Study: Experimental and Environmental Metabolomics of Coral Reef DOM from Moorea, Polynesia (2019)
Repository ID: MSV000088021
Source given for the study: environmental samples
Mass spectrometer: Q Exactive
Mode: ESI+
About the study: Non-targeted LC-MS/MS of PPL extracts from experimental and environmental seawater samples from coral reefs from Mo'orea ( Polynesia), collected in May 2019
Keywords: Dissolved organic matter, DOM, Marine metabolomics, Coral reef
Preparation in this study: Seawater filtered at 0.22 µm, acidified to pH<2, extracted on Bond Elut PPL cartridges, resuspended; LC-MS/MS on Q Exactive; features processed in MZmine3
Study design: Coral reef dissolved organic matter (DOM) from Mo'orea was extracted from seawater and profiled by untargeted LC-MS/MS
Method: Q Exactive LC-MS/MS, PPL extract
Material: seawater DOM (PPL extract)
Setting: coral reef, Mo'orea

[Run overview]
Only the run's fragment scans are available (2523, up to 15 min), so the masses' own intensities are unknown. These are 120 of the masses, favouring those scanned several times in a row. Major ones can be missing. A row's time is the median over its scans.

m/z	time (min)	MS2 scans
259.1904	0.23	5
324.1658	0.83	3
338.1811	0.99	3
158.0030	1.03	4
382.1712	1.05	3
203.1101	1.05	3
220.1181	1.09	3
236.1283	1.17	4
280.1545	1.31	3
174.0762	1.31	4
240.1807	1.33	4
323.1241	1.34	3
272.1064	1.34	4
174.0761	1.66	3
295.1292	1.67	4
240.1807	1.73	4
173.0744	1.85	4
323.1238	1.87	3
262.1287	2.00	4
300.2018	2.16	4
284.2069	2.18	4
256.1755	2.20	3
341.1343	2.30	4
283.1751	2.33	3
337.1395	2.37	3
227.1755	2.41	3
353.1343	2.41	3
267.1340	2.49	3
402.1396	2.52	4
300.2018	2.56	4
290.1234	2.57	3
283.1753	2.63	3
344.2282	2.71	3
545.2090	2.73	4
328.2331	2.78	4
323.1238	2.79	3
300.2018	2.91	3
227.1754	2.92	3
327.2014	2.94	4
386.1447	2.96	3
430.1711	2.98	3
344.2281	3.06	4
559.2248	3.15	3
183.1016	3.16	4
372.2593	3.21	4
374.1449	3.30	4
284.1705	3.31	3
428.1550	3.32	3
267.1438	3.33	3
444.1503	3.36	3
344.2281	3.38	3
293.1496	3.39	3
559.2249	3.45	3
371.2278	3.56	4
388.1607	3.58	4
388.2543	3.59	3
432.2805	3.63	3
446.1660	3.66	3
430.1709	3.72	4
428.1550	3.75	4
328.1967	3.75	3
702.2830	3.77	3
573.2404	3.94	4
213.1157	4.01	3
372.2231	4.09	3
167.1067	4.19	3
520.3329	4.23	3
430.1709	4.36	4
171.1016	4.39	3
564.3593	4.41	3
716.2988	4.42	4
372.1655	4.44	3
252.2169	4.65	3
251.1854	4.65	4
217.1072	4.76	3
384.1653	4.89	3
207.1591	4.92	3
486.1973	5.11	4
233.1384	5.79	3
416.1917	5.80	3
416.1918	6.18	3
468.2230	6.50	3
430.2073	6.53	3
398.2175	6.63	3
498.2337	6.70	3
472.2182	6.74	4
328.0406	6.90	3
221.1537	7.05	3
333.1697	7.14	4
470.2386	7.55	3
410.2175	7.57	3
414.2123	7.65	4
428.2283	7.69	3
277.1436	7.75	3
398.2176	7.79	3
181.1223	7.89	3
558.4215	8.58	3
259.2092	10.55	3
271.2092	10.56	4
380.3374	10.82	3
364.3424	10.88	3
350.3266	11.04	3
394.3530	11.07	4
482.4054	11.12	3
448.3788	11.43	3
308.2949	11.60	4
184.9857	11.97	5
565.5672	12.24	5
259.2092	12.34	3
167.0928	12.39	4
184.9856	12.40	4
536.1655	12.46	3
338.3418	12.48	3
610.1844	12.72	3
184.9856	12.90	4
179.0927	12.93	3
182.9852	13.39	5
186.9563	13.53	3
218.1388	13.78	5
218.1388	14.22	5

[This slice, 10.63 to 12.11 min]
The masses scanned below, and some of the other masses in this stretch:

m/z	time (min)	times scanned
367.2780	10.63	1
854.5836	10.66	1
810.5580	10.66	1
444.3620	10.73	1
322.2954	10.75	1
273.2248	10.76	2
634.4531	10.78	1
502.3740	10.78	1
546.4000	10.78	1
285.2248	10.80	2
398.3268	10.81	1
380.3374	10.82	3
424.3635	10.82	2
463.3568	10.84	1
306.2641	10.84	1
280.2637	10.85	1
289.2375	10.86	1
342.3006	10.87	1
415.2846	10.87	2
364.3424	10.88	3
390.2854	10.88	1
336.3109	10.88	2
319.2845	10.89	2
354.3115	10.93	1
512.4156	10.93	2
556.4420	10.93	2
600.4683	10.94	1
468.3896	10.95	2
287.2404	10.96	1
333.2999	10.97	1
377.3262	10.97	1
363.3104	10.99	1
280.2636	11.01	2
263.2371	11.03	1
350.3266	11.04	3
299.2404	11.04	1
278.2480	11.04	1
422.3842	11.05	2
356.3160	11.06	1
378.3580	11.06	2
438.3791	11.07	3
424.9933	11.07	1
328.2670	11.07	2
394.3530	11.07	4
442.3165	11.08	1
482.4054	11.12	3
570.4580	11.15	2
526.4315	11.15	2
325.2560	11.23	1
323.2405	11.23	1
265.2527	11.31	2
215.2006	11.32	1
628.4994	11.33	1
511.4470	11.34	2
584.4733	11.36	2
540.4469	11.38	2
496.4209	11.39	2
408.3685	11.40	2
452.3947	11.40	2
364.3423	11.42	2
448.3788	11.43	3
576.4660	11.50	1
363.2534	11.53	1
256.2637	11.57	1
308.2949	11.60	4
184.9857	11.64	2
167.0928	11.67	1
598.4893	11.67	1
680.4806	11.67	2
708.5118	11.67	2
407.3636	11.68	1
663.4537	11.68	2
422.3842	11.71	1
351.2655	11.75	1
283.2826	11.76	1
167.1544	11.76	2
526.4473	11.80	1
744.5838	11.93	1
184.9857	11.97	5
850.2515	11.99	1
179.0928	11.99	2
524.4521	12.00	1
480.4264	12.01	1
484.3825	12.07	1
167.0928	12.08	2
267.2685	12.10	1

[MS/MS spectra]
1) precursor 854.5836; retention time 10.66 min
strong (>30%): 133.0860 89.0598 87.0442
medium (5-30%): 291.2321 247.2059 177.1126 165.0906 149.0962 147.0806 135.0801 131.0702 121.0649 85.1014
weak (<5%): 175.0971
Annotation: [M+NH4]+ of C43H80O15; a weak lead is CCCCCCCCCc1ccc(OCCOCCOCCOCCOCCOCCOCCOCCOCCOCCOCCOCCOCCOCCO)cc1 or something close to it.
Peak formulas, by exact mass:
85.1014: C6H13+
87.0442: C4H7O2+
89.0598: C4H9O2+
121.0649: C8H9O+
131.0702: C6H11O3+
133.0860: C6H13O3+
135.0801: C9H11O+
147.0806: C10H11O+
149.0962: C10H13O+
165.0906: C10H13O2+
175.0971: C8H15O4+
177.1126: C8H17O4+
247.2059: C17H27O+
291.2321: C19H31O2+
Possible structures for C43H80O15 [M+NH4]+ (probability):
33% CCCCCCCCCc1ccc(OCCOCCOCCOCCOCCOCCOCCOCCOCCOCCOCCOCCOCCOCCO)cc1
6% CCC(C)CCC(CC)c1ccc(OCCOCCOCCOCCOCCOCCOCCOCCOCCOCCOCCOCCOCCOCCO)cc1
4% CCCCCCC(C)(C)c1ccc(OCCOCCOCCOCCOCCOCCOCCOCCOCCOCCOCCOCCOCCOCCO)cc1
57% other

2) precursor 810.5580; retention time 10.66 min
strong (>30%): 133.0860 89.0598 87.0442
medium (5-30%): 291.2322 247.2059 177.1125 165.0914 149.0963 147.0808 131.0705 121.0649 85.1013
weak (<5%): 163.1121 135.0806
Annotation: [M+NH4]+ of C41H76O14; a weak lead is CCCCCCCCCc1ccc(OCCOCCOCCOCCOCCOCCOCCOCCOCCOCCOCCOCCOCCO)cc1 or something close to it.
Peak formulas, by exact mass:
85.1013: C6H13+
87.0442: C4H7O2+
89.0598: C4H9O2+
121.0649: C8H9O+
131.0705: C6H11O3+
133.0860: C6H13O3+
135.0806: C9H11O+
147.0808: C10H11O+
149.0963: C10H13O+
163.1121: C11H15O+
165.0914: C10H13O2+
177.1125: C8H17O4+
247.2059: C17H27O+
291.2322: C19H31O2+
Possible structures for C41H76O14 [M+NH4]+ (probability):
23% CCCCCCCCCc1ccc(OCCOCCOCCOCCOCCOCCOCCOCCOCCOCCOCCOCCOCCO)cc1
5% CCCCCCC(C)(C)c1ccc(OCCOCCOCCOCCOCCOCCOCCOCCOCCOCCOCCOCCOCCO)cc1
5% CCC(C)CCC(CC)c1ccc(OCCOCCOCCOCCOCCOCCOCCOCCOCCOCCOCCOCCOCCO)cc1
3% CCCCCC(C)(CC)c1ccc(OCCOCCOCCOCCOCCOCCOCCOCCOCCOCCOCCOCCOCCO)cc1
64% other

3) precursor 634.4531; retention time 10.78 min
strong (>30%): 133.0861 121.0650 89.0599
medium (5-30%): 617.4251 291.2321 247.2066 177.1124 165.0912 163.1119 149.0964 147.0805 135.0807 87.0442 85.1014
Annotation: Formula C33H60O10, ion [M+NH4]+. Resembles Nonoxynol-9 (CCCCCCCCCc1ccc(OCCOCCOCCOCCOCCOCCOCCOCCOCCO)cc1) but not peak for peak; possibly an isomer.
Peak formulas, by exact mass:
85.1014: C6H13+
87.0442: C4H7O2+
89.0599: C4H9O2+
121.0650: C8H9O+
133.0861: C6H13O3+
135.0807: C9H11O+
147.0805: C10H11O+
149.0964: C10H13O+
163.1119: C11H15O+
165.0912: C10H13O2+
177.1124: C8H17O4+
247.2066: C17H27O+
291.2321: C19H31O2+
617.4251: C33H61O10+

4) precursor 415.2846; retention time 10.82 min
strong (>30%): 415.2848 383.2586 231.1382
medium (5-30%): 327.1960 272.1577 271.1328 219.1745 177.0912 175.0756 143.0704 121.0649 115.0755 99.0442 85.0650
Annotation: The ion is C26H39O4+.
Peak formulas, by exact mass:
85.0650: C5H9O+
99.0442: C5H7O2+
115.0755: C6H11O2+
121.0649: C8H9O+
143.0704: C7H11O3+
175.0756: C11H11O2+
177.0912: C11H13O2+
219.1745: C15H23O+
231.1382: C15H19O2+
271.1328: C17H19O3+
327.1960: C21H27O3+
383.2586: C25H35O3+
415.2848: C26H39O4+ (precursor)

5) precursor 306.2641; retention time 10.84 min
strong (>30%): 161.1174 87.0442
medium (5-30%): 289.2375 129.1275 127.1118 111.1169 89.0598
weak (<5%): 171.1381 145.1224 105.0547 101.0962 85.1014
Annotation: Ion C16H36NO4+, likely [M+NH4]+ of C16H32O4; structure open.
Peak formulas, by exact mass:
87.0442: C4H7O2+
111.1169: C8H15+
127.1118: C8H15O+
129.1275: C8H17O+
161.1174: C8H17O3+
289.2375: C16H33O4+

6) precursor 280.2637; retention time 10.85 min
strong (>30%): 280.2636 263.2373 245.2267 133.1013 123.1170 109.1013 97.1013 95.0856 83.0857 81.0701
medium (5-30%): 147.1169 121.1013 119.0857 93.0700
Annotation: The ion is C18H34NO+. Likely class: Fatty Acyls.
Peak formulas, by exact mass:
81.0701: C6H9+
83.0857: C6H11+
93.0700: C7H9+
95.0856: C7H11+
97.1013: C7H13+
109.1013: C8H13+
119.0857: C9H11+
121.1013: C9H13+
123.1170: C9H15+
133.1013: C10H13+
147.1169: C11H15+
245.2267: C18H29+
263.2373: C18H31O+
280.2636: C18H34NO+ (precursor)

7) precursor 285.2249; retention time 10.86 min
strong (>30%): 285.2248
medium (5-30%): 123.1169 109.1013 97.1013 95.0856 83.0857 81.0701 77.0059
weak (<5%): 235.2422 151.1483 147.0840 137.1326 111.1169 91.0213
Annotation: Ion C17H33OS+, likely [M+H]+ of C17H32OS; structure open.
Peak formulas, by exact mass:
77.0059: C2H5OS+
81.0701: C6H9+
83.0857: C6H11+
91.0213: C3H7OS+
95.0856: C7H11+
97.1013: C7H13+
109.1013: C8H13+
111.1169: C8H15+
123.1169: C9H15+
137.1326: C10H17+
147.0840: C7H15OS+
151.1483: C11H19+
235.2422: C17H31+
285.2248: C17H33OS+ (precursor)

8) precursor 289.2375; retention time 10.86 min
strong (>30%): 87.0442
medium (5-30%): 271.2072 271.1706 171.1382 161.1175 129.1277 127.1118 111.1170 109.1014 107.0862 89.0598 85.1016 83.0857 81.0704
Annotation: Appears at about the same time as scan 5, and together they fit one molecule, C16H32O4, as [M+NH4]+ there and [M+H]+ here. That would make the ion C16H33O4+.
Peak formulas, by exact mass:
81.0704: C6H9+
83.0857: C6H11+
85.1016: C6H13+
87.0442: C4H7O2+
107.0862: C8H11+
109.1014: C8H13+
111.1170: C8H15+
127.1118: C8H15O+
129.1277: C8H17O+
161.1175: C8H17O3+
171.1382: C10H19O2+

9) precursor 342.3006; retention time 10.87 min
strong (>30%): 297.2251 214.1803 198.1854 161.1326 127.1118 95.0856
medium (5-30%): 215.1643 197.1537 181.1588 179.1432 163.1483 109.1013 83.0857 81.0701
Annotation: The ion is C20H40NO3+.
Peak formulas, by exact mass:
81.0701: C6H9+
83.0857: C6H11+
95.0856: C7H11+
109.1013: C8H13+
127.1118: C8H15O+
161.1326: C12H17+
163.1483: C12H19+
179.1432: C12H19O+
181.1588: C12H21O+
197.1537: C12H21O2+
198.1854: C12H24NO+
214.1803: C12H24NO2+
215.1643: C12H23O3+

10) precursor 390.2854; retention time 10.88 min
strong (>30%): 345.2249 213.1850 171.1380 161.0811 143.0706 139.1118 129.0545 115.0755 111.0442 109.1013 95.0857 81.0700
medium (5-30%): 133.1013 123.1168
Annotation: Ion C20H40NO6+, likely [M+NH4]+ of C20H36O6; structure open. A better scan would help confirm this.
Peak formulas, by exact mass:
81.0700: C6H9+
95.0857: C7H11+
109.1013: C8H13+
111.0442: C6H7O2+
115.0755: C6H11O2+
123.1168: C9H15+
129.0545: C6H9O3+
133.1013: C10H13+
139.1118: C9H15O+
143.0706: C7H11O3+
161.0811: C7H13O4+
171.1380: C10H19O2+
213.1850: C13H25O2+

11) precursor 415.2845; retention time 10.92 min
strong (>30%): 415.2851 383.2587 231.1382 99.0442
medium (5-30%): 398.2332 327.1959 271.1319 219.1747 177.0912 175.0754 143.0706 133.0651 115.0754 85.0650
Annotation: The ion is C26H39O4+.
Peak formulas, by exact mass:
85.0650: C5H9O+
99.0442: C5H7O2+
115.0754: C6H11O2+
133.0651: C9H9O+
143.0706: C7H11O3+
175.0754: C11H11O2+
177.0912: C11H13O2+
219.1747: C15H23O+
231.1382: C15H19O2+
327.1959: C21H27O3+
383.2587: C25H35O3+
415.2851: C26H39O4+ (precursor)

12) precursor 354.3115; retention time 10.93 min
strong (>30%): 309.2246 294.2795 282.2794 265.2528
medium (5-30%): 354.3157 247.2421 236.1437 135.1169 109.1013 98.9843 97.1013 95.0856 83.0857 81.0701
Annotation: By mass alone: 135.1169 C10H15+, 109.1013 C8H13+, 97.1013 C7H13+, 95.0856 C7H11+, 83.0857 C6H11+, 81.0701 C6H9+. No formula scored well. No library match.

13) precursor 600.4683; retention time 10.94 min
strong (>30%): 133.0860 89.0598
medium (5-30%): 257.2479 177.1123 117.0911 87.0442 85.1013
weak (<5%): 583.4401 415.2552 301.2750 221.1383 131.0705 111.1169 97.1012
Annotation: Ion C30H66NO10+, likely [M+NH4]+ of C30H62O10; structure open.
Peak formulas, by exact mass:
85.1013: C6H13+
87.0442: C4H7O2+
89.0598: C4H9O2+
97.1012: C7H13+
117.0911: C6H13O2+
133.0860: C6H13O3+
177.1123: C8H17O4+
257.2479: C16H33O2+
415.2552: C18H39O10+
Possible structures for C30H62O10 [M+NH4]+ (probability):
51% CCCCCCCCCCOCC(C)OCC(C)OCCOCCOCCOCCOCCOCCOCCO
3% Polidocanol, CCCCCCCCCCCCOCCOCCOCCOCCOCCOCCOCCOCCOCCO
46% other

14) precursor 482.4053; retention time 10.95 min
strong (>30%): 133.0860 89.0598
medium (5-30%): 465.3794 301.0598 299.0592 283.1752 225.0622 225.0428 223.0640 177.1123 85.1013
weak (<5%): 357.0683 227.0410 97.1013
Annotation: Ion C25H56NO7+, likely [M+NH4]+ of C25H52O7; structure open.
Peak formulas, by exact mass:
85.1013: C6H13+
97.1013: C7H13+
283.1752: C12H27O7+
465.3794: C25H53O7+

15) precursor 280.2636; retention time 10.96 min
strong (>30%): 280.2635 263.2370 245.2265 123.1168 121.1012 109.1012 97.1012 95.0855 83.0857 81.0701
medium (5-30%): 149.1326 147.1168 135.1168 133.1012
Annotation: The ion is C18H34NO+.
Peak formulas, by exact mass:
81.0701: C6H9+
83.0857: C6H11+
95.0855: C7H11+
97.1012: C7H13+
109.1012: C8H13+
121.1012: C9H13+
123.1168: C9H15+
133.1012: C10H13+
135.1168: C10H15+
147.1168: C11H15+
149.1326: C11H17+
245.2265: C18H29+
263.2370: C18H31O+
280.2635: C18H34NO+ (precursor)

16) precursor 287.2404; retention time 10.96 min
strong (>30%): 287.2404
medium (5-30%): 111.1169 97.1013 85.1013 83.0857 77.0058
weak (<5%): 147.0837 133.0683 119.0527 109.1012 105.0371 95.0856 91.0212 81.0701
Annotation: Ion C17H35OS+, likely [M+H]+ of C17H34OS; structure open.
Peak formulas, by exact mass:
77.0058: C2H5OS+
81.0701: C6H9+
83.0857: C6H11+
85.1013: C6H13+
91.0212: C3H7OS+
95.0856: C7H11+
97.1013: C7H13+
105.0371: C4H9OS+
109.1012: C8H13+
111.1169: C8H15+
119.0527: C5H11OS+
133.0683: C6H13OS+
147.0837: C7H15OS+
287.2404: C17H35OS+ (precursor)

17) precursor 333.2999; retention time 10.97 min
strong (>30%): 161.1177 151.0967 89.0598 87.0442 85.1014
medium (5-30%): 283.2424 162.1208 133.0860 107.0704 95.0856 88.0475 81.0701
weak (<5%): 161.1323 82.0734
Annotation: The ion is C19H41O4+. May be an in-source fragment.
Peak formulas, by exact mass:
81.0701: C6H9+
85.1014: C6H13+
87.0442: C4H7O2+
95.0856: C7H11+
107.0704: C4H11O3+
151.0967: C6H15O4+
161.1177: C8H17O3+
161.1323: C12H17+

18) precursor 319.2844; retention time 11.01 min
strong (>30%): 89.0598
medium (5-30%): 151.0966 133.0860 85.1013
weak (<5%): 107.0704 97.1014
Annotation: Neutral formula C18H38O4 ([M+H]+); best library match Triethylene Glycol Monododecyl Ether, SMILES CCCCCCCCCCCCOCCOCCOCCO. Chain isomers are possible.
Peak formulas, by exact mass:
85.1013: C6H13+
97.1014: C7H13+
107.0704: C4H11O3+
151.0966: C6H15O4+

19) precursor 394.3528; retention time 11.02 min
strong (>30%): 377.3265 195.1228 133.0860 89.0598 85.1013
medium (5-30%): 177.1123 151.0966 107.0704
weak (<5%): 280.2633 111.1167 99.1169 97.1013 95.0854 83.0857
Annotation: Ion C21H48NO5+, likely [M+NH4]+ of C21H44O5; structure open.
Peak formulas, by exact mass:
85.1013: C6H13+
107.0704: C4H11O3+
151.0966: C6H15O4+
195.1228: C8H19O5+
377.3265: C21H45O5+
Possible structures for C21H44O5 [M+NH4]+ (probability):
13% 2-[2-[2-(2-tridecoxyethoxy)ethoxy]ethoxy]ethanol, CCCCCCCCCCCCCOCCOCCOCCOCCO
6% 2-[2-[2-(2-tridecan-7-yloxyethoxy)ethoxy]ethoxy]ethanol, CCCCCCC(CCCCCC)OCCOCCOCCOCCO
4% CCCCCCCCCCCC(C)OCCOCCOCCOCCO (in silico)
77% other

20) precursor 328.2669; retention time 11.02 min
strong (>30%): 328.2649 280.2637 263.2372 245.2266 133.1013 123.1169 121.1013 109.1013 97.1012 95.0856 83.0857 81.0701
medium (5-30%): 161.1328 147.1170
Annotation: Best ion formula, uncertain: C19H38NOS+. This ion alone may not settle the call.
Peak formulas, by exact mass:
81.0701: C6H9+
83.0857: C6H11+
95.0856: C7H11+
97.1012: C7H13+
109.1013: C8H13+
121.1013: C9H13+
123.1169: C9H15+
133.1013: C10H13+
147.1170: C11H15+
161.1328: C12H17+
245.2266: C18H29+
263.2372: C18H31O+
280.2637: C18H34NO+
328.2649: C19H38NOS+ (precursor)

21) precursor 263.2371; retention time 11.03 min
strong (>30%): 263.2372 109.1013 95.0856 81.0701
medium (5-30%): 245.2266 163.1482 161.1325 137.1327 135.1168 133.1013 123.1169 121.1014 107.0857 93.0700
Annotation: The ion is C18H31O+. Likely class: Fatty Acyls.
Peak formulas, by exact mass:
81.0701: C6H9+
93.0700: C7H9+
95.0856: C7H11+
107.0857: C8H11+
109.1013: C8H13+
121.1014: C9H13+
123.1169: C9H15+
133.1013: C10H13+
135.1168: C10H15+
137.1327: C10H17+
161.1325: C12H17+
163.1482: C12H19+
245.2266: C18H29+
263.2372: C18H31O+ (precursor)

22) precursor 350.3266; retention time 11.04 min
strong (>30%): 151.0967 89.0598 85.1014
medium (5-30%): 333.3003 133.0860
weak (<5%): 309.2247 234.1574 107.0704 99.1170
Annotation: [M+NH4]+ of C19H40O4; a weak lead is 2-[2-(2-tridecoxyethoxy)ethoxy]ethanol, CCCCCCCCCCCCCOCCOCCOCCO or something close to it.
Peak formulas, by exact mass:
85.1014: C6H13+
107.0704: C4H11O3+
151.0967: C6H15O4+
333.3003: C19H41O4+

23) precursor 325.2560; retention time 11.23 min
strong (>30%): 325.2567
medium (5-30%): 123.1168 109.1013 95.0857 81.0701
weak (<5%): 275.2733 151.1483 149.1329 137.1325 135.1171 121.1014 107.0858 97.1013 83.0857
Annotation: Best ion formula, uncertain: C20H37OS+.
Peak formulas, by exact mass:
81.0701: C6H9+
83.0857: C6H11+
95.0857: C7H11+
97.1013: C7H13+
107.0858: C8H11+
109.1013: C8H13+
121.1014: C9H13+
123.1168: C9H15+
135.1171: C10H15+
137.1325: C10H17+
149.1329: C11H17+
151.1483: C11H19+
275.2733: C20H35+
325.2567: C20H37OS+ (precursor)

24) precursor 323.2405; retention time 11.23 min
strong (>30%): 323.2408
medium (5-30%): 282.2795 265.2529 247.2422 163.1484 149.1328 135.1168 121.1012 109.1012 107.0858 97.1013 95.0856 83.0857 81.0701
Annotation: By mass alone: 163.1484 C12H19+, 149.1328 C11H17+, 135.1168 C10H15+, 121.1012 C9H13+, 109.1012 C8H13+, 107.0858 C8H11+, 97.1013 C7H13+, 95.0856 C7H11+, 83.0857 C6H11+, 81.0701 C6H9+. No formula scored well. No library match.

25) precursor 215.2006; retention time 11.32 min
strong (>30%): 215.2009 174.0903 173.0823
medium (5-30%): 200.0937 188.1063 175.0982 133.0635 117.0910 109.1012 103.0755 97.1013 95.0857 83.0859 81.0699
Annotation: Ion C13H27O2+, likely [M+H]+ of C13H26O2; structure open.

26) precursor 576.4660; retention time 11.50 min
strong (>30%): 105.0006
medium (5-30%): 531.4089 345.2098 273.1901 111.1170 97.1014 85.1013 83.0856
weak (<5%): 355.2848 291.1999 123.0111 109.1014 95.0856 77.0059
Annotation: Ion C32H66NO5S+, likely [M+NH4]+ of C32H62O5S; structure open.
Peak formulas, by exact mass:
77.0059: C2H5OS+
83.0856: C6H11+
85.1013: C6H13+
97.1014: C7H13+
105.0006: C3H5O2S+
111.1170: C8H15+
123.0111: C3H7O3S+
531.4089: C30H59O5S+
Possible structures for C32H62O5S [M+NH4]+ (probability):
19% CCCCCCCCCCCCCCOC(=O)CCS(=O)CCC(=O)OCCCCCCCCCCCC (in silico)
81% other

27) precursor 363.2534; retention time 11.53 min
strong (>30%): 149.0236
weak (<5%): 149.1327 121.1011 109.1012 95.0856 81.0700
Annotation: Ion C22H35O4+, likely [M+H]+ of C22H34O4; structure open.
Peak formulas, by exact mass:
149.0236: C8H5O3+
Possible structures for C22H34O4 [M+H]+ (probability):
12% bis(2,4-dimethylpentan-3-yl) benzene-1,2-dicarboxylate, CC(C)C(OC(=O)c1ccccc1C(=O)OC(C(C)C)C(C)C)C(C)C
8% Diheptyl phthalate, CCCCCCCOC(=O)c1ccccc1C(=O)OCCCCCCC
7% Diisoheptyl phthalate, CC(C)CCCCOC(=O)c1ccccc1C(=O)OCCCCC(C)C
3% bis(2-ethylpentyl) benzene-1,2-dicarboxylate, CCCC(CC)COC(=O)c1ccccc1C(=O)OCC(CC)CCC
70% other

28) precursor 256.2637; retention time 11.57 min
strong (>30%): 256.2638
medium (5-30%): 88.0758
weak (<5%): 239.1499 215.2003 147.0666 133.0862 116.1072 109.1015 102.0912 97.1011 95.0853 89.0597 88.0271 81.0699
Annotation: [M+H]+ of C16H33NO; a weak lead is Palmitamide, CCCCCCCCCCCCCCCC(N)=O or something close to it. Likely class: Fatty Acyls.
Peak formulas, by exact mass:
81.0699: C6H9+
88.0758: C4H10NO+
95.0853: C7H11+
97.1011: C7H13+
102.0912: C5H12NO+
109.1015: C8H13+
116.1072: C6H14NO+
256.2638: C16H34NO+ (precursor)

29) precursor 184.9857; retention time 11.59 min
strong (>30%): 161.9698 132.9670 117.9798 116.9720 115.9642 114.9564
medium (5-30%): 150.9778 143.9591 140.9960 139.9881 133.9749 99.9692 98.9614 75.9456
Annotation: Likely inorganic or metal-containing ion.

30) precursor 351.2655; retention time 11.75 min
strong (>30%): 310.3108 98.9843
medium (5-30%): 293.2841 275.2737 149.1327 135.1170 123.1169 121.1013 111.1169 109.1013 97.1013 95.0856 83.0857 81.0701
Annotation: By mass alone: 149.1327 C11H17+, 135.1170 C10H15+, 123.1169 C9H15+, 121.1013 C9H13+, 111.1169 C8H15+, 109.1013 C8H13+, 97.1013 C7H13+, 95.0856 C7H11+, 83.0857 C6H11+, 81.0701 C6H9+. No formula scored well. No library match.

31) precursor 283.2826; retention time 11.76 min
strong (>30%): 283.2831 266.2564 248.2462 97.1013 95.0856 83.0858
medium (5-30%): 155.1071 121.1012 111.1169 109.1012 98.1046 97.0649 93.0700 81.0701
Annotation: The ion is C18H36NO+. The selected precursor is its M+1 isotope peak.

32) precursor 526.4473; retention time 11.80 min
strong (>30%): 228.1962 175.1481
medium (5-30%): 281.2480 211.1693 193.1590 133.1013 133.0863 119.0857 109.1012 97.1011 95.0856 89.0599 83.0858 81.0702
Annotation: By mass alone: 133.1013 C10H13+, 133.0863 C6H13O3+, 119.0857 C9H11+, 109.1012 C8H13+, 97.1011 C7H13+, 95.0856 C7H11+, 89.0599 C4H9O2+, 83.0858 C6H11+, 81.0702 C6H9+. No formula scored well. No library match.

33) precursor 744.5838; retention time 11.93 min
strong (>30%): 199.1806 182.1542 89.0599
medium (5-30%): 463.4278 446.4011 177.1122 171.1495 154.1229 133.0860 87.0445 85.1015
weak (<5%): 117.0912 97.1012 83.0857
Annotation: The ion is C38H82NO12+. A better scan would help confirm this.
Peak formulas, by exact mass:
85.1015: C6H13+
87.0445: C4H7O2+
89.0599: C4H9O2+
97.1012: C7H13+
117.0912: C6H13O2+
133.0860: C6H13O3+
154.1229: C9H16NO+
177.1122: C8H17O4+
182.1542: C11H20NO+

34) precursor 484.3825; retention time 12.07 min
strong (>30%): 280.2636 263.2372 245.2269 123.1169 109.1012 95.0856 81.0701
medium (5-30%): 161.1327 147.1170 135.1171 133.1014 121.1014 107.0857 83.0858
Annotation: Tentative formulas, best first: C28H54NO3S+, score 0.52. Top candidate: [M+H]+ of C28H53NO3S. Assuming C28H54NO3S+: fragment formulas: 280.2636 C18H34NO+, 263.2372 C18H31O+, 245.2269 C18H29+, 161.1327 C12H17+, 147.1170 C11H15+, 135.1171 C10H15+, 133.1014 C10H13+, 123.1169 C9H15+, 121.1014 C9H13+, 109.1012 C8H13+, 107.0857 C8H11+, 95.0856 C7H11+, 83.0858 C6H11+, 81.0701 C6H9+. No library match.

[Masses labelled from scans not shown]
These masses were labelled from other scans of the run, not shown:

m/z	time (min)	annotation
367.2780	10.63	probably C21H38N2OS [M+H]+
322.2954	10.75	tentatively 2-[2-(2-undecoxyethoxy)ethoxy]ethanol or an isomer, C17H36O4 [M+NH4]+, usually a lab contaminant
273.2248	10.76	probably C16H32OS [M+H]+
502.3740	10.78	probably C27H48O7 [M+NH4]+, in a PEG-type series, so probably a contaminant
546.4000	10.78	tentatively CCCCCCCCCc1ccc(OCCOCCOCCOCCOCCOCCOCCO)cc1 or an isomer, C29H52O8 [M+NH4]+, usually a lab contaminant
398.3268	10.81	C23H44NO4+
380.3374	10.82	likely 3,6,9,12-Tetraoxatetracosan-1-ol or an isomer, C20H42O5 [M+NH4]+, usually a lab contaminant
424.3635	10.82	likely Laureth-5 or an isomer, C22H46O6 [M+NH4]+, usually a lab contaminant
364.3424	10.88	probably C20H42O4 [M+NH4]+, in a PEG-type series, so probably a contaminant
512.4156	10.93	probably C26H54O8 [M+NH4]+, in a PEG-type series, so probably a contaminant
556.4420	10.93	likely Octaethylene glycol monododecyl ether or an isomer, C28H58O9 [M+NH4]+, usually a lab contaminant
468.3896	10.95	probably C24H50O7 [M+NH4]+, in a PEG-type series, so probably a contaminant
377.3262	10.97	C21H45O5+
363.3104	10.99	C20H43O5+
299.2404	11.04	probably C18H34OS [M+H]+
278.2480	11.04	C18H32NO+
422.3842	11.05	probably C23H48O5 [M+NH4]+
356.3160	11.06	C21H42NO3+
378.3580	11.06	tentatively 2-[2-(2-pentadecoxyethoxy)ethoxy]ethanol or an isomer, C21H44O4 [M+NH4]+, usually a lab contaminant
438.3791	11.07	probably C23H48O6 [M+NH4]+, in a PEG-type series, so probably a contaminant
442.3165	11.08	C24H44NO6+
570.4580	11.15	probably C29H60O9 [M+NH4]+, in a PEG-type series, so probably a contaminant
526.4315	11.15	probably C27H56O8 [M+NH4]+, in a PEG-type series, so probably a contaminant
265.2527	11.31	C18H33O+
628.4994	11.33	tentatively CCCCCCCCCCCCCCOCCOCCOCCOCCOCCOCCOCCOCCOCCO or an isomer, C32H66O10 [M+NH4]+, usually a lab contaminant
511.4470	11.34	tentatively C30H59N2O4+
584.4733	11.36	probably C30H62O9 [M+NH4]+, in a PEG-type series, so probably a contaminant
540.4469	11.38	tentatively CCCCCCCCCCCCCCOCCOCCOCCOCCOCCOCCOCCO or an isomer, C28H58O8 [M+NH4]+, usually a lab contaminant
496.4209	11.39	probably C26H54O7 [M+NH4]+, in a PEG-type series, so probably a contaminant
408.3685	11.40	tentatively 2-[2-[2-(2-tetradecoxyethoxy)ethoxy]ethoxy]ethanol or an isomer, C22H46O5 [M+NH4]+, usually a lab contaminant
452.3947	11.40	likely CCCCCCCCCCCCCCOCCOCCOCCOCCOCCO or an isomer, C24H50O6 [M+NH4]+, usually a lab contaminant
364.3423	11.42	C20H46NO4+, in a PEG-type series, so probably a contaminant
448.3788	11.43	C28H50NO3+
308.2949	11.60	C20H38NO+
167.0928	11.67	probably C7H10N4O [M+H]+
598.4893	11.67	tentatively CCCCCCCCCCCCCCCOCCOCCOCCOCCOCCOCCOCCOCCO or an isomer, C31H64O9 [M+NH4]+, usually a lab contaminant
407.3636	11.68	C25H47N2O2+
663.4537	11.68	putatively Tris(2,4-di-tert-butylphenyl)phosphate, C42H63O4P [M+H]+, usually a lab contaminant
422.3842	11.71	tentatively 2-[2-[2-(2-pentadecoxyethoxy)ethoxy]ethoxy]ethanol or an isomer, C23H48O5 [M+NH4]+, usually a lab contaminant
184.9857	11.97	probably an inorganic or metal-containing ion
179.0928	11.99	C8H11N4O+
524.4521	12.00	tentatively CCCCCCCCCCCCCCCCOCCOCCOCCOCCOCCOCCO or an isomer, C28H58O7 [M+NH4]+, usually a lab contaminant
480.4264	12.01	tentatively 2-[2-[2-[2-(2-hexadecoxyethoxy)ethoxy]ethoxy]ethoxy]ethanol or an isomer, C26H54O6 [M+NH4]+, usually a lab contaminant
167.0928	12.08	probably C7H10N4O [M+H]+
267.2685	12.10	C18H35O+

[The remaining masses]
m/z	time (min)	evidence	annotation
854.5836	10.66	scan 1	tentatively CCCCCCCCCc1ccc(OCCOCCOCCOCCOCCOCCOCCOCCOCCOCCOCCOCCOCCOCCO)cc1 or an isomer, C43H80O15 [M+NH4]+, usually a lab contaminant
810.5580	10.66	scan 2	tentatively CCCCCCCCCc1ccc(OCCOCCOCCOCCOCCOCCOCCOCCOCCOCCOCCOCCOCCO)cc1 or an isomer, C41H76O14 [M+NH4]+, usually a lab contaminant
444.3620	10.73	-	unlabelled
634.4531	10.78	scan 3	tentatively Nonoxynol-9 or an isomer, C33H60O10 [M+NH4]+, usually a lab contaminant
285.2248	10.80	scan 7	probably C17H32OS [M+H]+
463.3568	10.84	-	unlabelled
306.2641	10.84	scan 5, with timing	probably [M+NH4]+ of the molecule that gives 289.2375 (C16H32O4)
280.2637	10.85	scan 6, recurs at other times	C18H34NO+ (perhaps background, or a peak's tail)
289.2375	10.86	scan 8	probably C16H32O4 [M+H]+
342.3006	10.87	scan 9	C20H40NO3+
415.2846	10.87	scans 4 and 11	C26H39O4+
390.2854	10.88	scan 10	probably C20H36O6 [M+NH4]+
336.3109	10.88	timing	probably [M+NH4]+ of the molecule that gives 319.2845 (putatively Triethylene Glycol Monododecyl Ether or an isomer), usually a lab contaminant
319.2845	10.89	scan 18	putatively Triethylene Glycol Monododecyl Ether or an isomer, C18H38O4 [M+H]+, usually a lab contaminant
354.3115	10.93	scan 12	unlabelled
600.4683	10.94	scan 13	probably C30H62O10 [M+NH4]+, in a PEG-type series, so probably a contaminant
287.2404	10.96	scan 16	probably C17H34OS [M+H]+
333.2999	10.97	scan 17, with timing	probably [M+H]+ of the molecule that gives 350.3266 (tentatively 2-[2-(2-tridecoxyethoxy)ethoxy]ethanol or an isomer), usually a lab contaminant
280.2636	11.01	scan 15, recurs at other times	C18H34NO+ (perhaps background, or a peak's tail)
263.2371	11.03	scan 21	C18H31O+
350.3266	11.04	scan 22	tentatively 2-[2-(2-tridecoxyethoxy)ethoxy]ethanol or an isomer, C19H40O4 [M+NH4]+, usually a lab contaminant
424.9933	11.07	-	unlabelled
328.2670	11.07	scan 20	tentatively C19H38NOS+
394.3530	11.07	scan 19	probably C21H44O5 [M+NH4]+, in a PEG-type series, so probably a contaminant
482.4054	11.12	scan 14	probably C25H52O7 [M+NH4]+, in a PEG-type series, so probably a contaminant
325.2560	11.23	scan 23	tentatively C20H37OS+
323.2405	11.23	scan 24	unlabelled
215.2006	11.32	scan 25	probably C13H26O2 [M+H]+
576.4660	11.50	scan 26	probably C32H62O5S [M+NH4]+
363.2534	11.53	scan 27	probably C22H34O4 [M+H]+
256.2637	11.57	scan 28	tentatively Palmitamide or an isomer, C16H33NO [M+H]+, usually a lab contaminant
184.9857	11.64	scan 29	probably an inorganic or metal-containing ion
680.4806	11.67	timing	probably [M+NH4]+ of the molecule that gives 663.4537 (putatively Tris(2,4-di-tert-butylphenyl)phosphate), usually a lab contaminant
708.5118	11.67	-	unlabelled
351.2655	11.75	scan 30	unlabelled
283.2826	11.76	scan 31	perhaps an isotope peak of C18H36NO+
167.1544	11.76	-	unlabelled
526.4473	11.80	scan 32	unlabelled
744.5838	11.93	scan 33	probably C38H82NO12+
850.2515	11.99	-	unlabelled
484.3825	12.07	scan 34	unlabelled

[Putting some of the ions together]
- At 10.86 min, 2 masses probably come from one molecule, C16H32O4: 289.2375 [M+H]+ and 306.2641 [M+NH4]+.
- At 10.89 min, 2 masses probably come from one molecule, putatively Triethylene Glycol Monododecyl Ether or an isomer (C18H38O4), usually a lab contaminant: 319.2845 [M+H]+ and 336.3109 [M+NH4]+.
- At 11.04 min, 2 masses probably come from one molecule, tentatively 2-[2-(2-tridecoxyethoxy)ethoxy]ethanol or an isomer (C19H40O4), usually a lab contaminant: 350.3266 [M+NH4]+ and 333.2999 [M+H]+.
- At 11.68 min, 2 masses probably come from one molecule, putatively Tris(2,4-di-tert-butylphenyl)phosphate (C42H63O4P), usually a lab contaminant: 663.4537 [M+H]+ and 680.4806 [M+NH4]+.